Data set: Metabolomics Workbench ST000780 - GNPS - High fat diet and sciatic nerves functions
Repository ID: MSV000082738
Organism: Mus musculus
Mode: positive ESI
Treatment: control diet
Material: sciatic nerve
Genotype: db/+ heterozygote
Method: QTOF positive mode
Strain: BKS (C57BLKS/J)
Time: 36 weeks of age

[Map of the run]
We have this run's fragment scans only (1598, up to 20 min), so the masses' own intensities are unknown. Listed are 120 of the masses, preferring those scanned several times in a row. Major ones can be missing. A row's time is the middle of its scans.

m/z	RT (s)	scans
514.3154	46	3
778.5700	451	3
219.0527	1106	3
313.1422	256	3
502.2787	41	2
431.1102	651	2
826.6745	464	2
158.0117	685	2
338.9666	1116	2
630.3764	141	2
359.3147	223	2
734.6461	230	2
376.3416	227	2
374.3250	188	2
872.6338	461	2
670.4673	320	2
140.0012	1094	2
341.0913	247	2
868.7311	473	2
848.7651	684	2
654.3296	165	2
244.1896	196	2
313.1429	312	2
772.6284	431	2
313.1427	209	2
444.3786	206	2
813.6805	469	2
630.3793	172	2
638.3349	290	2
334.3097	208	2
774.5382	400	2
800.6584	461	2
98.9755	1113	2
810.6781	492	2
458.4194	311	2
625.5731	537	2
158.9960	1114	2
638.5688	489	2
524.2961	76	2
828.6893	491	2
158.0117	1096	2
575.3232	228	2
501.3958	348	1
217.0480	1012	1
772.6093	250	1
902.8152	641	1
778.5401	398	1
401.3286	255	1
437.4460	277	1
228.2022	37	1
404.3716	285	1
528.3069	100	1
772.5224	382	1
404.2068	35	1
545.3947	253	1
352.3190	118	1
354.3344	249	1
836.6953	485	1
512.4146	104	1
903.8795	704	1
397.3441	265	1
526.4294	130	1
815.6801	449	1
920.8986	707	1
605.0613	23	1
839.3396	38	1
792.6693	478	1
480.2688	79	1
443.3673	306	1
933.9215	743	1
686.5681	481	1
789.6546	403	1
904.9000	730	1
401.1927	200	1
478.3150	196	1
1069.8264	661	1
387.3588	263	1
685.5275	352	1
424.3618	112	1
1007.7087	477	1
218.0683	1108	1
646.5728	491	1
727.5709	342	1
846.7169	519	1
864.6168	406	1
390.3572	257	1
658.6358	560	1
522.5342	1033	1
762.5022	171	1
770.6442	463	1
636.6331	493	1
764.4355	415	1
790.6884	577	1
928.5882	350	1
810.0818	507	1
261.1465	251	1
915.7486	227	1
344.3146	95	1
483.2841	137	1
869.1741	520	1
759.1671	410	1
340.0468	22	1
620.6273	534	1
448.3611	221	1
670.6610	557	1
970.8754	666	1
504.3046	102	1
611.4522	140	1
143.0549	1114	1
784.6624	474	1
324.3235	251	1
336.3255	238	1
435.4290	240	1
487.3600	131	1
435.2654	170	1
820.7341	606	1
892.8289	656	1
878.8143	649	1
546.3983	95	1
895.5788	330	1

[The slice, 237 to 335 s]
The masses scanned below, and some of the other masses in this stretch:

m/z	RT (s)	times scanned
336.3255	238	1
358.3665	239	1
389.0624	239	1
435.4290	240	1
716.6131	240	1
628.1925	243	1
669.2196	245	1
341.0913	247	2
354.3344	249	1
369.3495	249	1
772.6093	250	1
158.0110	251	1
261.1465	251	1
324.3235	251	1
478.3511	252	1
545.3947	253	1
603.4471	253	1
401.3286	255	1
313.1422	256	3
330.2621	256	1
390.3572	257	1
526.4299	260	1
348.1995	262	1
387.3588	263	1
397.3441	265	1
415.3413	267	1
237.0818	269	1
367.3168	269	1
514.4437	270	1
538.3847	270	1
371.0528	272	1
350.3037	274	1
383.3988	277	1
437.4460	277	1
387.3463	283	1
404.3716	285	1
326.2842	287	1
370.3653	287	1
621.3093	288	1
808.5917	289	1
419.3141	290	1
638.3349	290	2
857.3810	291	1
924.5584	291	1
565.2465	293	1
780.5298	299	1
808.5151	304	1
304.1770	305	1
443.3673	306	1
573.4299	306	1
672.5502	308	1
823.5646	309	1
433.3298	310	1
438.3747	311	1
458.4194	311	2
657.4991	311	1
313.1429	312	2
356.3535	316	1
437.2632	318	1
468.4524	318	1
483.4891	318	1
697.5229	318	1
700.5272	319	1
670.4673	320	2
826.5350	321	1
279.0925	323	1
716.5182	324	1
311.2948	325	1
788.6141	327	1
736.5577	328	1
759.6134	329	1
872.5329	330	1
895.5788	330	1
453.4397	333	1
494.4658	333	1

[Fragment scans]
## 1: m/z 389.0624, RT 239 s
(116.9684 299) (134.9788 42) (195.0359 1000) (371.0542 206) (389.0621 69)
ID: The ion at 195.0359 would be the monomer if this is a proton-bound dimer. Precursor loses H2O to 371.0542. No confident formula. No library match.

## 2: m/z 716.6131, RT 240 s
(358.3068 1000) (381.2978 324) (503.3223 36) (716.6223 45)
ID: Ranked ion formulas (unconfirmed): C45H82NO5+ 0.24. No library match.

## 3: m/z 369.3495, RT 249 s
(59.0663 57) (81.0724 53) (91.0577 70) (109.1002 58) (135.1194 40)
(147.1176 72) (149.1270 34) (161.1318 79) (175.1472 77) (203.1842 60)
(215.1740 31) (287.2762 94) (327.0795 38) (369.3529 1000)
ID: The ion is C27H45+.

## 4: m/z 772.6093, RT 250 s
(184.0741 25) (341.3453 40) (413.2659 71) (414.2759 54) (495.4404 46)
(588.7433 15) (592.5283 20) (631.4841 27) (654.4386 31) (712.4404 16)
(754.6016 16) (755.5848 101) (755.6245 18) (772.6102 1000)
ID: Precursor loses NH3 to 755.5848, H2O to 754.6016. No confident formula. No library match.

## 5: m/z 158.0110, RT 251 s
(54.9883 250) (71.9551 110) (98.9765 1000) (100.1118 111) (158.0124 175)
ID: Reads as inorganic or metal-containing ion.

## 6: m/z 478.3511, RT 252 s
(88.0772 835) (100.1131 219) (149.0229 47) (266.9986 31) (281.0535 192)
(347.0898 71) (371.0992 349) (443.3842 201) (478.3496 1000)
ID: Best ion formula, uncertain: C28H48NO5+. This scan alone may not settle the call.

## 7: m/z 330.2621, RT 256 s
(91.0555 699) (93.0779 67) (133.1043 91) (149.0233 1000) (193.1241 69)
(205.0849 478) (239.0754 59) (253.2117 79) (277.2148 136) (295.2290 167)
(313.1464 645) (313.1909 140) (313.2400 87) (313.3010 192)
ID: Best ion formula, uncertain: C18H36NO4+. The call may need more than this one scan.

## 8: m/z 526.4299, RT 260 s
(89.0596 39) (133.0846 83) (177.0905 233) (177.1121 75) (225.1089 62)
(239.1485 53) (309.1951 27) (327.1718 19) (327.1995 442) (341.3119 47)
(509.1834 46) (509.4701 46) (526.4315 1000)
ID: Ion C27H60NO8+, likely [M+NH4]+ of C27H56O8; structure open. Likely class: Organooxygen compounds. This scan alone may not settle the call.
Fragment ions:
526.4315 = C27H60NO8+ (precursor)
327.1995 = C14H31O8+ (C13H29N lost)
239.1485 = C10H23O6+
177.0905 = C11H13O2+

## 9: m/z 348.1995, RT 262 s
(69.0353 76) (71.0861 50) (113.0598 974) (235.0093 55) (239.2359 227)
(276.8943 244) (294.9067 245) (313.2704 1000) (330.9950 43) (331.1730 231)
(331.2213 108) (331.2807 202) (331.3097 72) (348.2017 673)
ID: The ion is C16H30NO7+.

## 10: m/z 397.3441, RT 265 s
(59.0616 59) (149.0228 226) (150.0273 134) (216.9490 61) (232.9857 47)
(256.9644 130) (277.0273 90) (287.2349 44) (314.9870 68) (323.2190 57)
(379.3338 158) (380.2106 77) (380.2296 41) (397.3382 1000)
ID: Precursor loses H2O to 379.3338. No confident formula. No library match.

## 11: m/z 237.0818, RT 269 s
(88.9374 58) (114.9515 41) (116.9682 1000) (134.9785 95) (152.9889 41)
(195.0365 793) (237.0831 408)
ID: Reads as inorganic or metal-containing ion.

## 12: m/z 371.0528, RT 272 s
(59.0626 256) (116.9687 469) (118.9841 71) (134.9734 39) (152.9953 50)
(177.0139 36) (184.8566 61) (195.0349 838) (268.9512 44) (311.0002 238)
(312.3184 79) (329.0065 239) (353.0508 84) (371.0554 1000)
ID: Reads as metal adduct ion.

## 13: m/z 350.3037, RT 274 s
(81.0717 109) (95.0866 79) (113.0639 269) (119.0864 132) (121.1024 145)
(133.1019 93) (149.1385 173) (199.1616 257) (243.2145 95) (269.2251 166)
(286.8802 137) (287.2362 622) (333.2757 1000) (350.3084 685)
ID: Low-mass fragments fit 133.1019 C10H13+, 119.0864 C9H11+, 95.0866 C7H11+. No confident formula. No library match.

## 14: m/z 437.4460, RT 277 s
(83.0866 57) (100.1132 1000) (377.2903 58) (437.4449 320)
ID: Best ion formula, uncertain: C28H57N2O+. This scan alone may not settle the call.

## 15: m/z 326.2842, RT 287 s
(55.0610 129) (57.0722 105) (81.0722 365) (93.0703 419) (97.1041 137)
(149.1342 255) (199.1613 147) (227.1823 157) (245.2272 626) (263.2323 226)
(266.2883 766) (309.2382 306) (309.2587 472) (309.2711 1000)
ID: Precursor loses NH3 to 309.2587. Low-mass fragments fit 93.0703 C7H9+. No confident formula. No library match.

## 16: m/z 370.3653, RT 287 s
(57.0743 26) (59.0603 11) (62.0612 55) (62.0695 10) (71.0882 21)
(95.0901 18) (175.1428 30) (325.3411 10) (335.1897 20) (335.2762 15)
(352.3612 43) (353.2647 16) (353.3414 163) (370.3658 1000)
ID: The ion is C23H48NO2+.

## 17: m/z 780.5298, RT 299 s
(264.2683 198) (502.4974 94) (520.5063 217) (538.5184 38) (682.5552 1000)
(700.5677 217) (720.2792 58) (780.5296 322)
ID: The ion is C40H78NO11S+.

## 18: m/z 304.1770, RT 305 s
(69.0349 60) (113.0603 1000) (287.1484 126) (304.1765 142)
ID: Best ion formula, uncertain: C14H26NO6+.
Fragment ions:
304.1765 = C14H26NO6+ (precursor)
287.1484 = C14H23O6+ (NH3 lost)
113.0603 = C6H9O2+ (C8H17NO4 lost)

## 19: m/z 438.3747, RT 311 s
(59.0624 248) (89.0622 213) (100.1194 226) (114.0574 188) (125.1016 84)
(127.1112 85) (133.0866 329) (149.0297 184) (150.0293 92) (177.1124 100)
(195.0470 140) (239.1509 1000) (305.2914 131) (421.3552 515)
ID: Low-mass fragments fit 150.0293 C6H4N3O2+, 133.0866 C6H13O3+. No confident formula. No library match.

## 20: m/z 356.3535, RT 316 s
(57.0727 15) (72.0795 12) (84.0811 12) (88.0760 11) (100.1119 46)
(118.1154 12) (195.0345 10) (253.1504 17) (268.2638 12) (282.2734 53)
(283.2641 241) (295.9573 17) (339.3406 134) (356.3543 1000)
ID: Best ion formula, uncertain: C22H46NO2+.
Ranked candidates for C22H45NO2 [M+H]+:
2-(diethylamino)ethyl hexadecanoate, CCCCCCCCCCCCCCCC(=O)OCCN(CC)CC, p=0.11
CCCCCCCCCCCCCCCC(=O)OCCNCC(C)C (in silico), p=0.03
none of these, p=0.86
Fragment ions:
356.3543 = C22H46NO2+ (precursor)
283.2641 = C18H35O2+ (C4H11N lost)
268.2638 = C17H34NO+ (C5H12O lost)
100.1119 = C6H14N+
88.0760 = C4H10NO+
84.0811 = C5H10N+

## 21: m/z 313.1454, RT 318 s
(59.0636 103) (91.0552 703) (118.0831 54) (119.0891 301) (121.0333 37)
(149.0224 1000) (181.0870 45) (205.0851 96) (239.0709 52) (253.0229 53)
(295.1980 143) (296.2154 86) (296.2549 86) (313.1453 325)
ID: Ranked ion formulas (unconfirmed): C16H25O4S+ 0.57. Top candidate: [M+H]+ of C16H24O4S. Under C16H25O4S+: fragments: 205.0851 C12H13O3+, 181.0870 C10H13O3+, 149.0224 C8H5O3+, 119.0891 C6H15S+, 91.0552 C7H7+. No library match.

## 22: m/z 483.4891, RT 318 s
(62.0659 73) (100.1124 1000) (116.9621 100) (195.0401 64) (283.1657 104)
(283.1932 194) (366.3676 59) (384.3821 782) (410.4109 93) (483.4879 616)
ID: Best ion formula, uncertain: C30H63N2O2+.
Fragment ions:
483.4879 = C30H63N2O2+ (precursor)
384.3821 = C24H50NO2+ (C6H13N lost)
100.1124 = C6H14N+

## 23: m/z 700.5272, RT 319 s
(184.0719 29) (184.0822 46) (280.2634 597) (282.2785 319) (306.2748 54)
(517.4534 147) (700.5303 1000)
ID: Best ion formula, uncertain: C39H75NO7P+.
Fragment ions:
700.5303 = C39H75NO7P+ (precursor)
282.2785 = C18H36NO+
280.2634 = C18H34NO+

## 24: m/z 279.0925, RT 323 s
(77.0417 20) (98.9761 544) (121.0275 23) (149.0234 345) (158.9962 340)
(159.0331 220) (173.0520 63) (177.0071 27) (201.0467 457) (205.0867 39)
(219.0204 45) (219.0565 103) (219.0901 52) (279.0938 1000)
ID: The ion is C18H16OP+. Some main peaks are unassigned, so the spectrum may be mixed.

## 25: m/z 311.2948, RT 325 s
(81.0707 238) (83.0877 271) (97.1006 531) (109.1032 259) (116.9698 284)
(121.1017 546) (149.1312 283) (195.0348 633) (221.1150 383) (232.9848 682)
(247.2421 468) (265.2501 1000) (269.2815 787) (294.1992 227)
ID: Low-mass fragments fit 97.1006 C7H13+, 81.0707 C6H9+. No confident formula. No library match.

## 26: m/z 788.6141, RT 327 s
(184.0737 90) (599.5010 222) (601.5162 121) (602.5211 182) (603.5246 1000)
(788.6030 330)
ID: Tentatively the lipid PC 36:1 (C44H86NO8P, [M+H]+).
Fragment ions:
603.5246 = C38H69NO4+•
184.0737 = C5H15NO4P+

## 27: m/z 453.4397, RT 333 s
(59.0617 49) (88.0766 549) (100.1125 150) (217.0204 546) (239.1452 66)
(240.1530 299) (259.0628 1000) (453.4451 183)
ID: Low-mass fragments fit 100.1125 C6H14N+, 88.0766 C4H10NO+. No confident formula. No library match.

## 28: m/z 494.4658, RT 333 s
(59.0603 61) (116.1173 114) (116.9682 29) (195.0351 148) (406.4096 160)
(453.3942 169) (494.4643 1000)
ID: Low-mass fragments fit 116.1173 C5H14N3+, 59.0603 C2H7N2+. No confident formula. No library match.

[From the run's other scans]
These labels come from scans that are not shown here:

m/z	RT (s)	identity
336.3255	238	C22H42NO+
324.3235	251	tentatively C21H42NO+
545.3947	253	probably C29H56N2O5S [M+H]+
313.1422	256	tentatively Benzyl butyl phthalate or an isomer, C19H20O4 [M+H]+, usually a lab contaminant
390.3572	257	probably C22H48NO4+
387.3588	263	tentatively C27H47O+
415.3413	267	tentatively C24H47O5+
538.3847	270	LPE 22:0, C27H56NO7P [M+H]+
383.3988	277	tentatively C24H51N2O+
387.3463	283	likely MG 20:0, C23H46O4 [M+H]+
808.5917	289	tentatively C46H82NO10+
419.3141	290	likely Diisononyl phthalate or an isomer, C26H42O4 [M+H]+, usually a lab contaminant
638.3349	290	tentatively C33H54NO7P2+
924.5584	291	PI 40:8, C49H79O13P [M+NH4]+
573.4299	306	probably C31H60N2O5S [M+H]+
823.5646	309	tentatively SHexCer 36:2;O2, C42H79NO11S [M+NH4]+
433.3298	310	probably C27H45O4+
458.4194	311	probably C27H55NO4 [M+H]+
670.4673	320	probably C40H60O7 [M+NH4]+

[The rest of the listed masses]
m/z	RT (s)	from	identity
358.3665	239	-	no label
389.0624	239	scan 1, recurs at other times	no label (perhaps background, or a peak's tail)
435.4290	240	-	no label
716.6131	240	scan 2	no label
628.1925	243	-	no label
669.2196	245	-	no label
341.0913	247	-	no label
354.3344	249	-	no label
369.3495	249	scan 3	probably C27H45+
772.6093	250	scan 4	no label
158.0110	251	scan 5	probably an inorganic or metal-containing ion
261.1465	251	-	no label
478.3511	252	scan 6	tentatively C28H48NO5+
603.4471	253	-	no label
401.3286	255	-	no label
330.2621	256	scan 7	tentatively C18H36NO4+
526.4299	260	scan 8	probably C27H56O8 [M+NH4]+
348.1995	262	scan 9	probably C16H30NO7+
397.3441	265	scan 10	no label
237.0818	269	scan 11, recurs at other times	probably an inorganic or metal-containing ion (perhaps background, or a peak's tail)
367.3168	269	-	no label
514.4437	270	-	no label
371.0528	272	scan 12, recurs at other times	probably a metal adduct ion (perhaps background, or a peak's tail)
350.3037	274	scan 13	no label
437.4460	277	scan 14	tentatively C28H57N2O+
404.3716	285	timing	probably [M+NH4]+ of the molecule that gives 387.3463 (likely MG 20:0)
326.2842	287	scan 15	no label
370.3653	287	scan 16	probably C23H48NO2+
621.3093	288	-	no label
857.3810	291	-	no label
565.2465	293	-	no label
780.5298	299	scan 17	probably C40H78NO11S+
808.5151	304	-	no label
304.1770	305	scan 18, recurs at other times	tentatively C14H26NO6+ (perhaps background, or a peak's tail)
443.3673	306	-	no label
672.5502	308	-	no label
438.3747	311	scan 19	no label
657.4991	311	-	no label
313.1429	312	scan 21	no label
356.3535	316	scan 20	tentatively C22H46NO2+
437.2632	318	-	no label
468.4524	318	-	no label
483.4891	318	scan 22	tentatively C30H63N2O2+
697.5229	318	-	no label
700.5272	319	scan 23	tentatively C39H75NO7P+
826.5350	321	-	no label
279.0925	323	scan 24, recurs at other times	probably C18H16OP+ (the spectrum may be mixed) (perhaps background, or a peak's tail)
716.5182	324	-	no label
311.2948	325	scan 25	no label
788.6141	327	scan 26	tentatively PC 36:1, C44H86NO8P [M+H]+
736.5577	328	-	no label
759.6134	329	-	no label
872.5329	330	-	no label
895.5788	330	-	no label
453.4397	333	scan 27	no label
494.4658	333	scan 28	no label

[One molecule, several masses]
- At 283 s, 2 masses probably come from one molecule, likely MG 20:0 (C23H46O4): 387.3463 [M+H]+ and 404.3716 [M+NH4]+.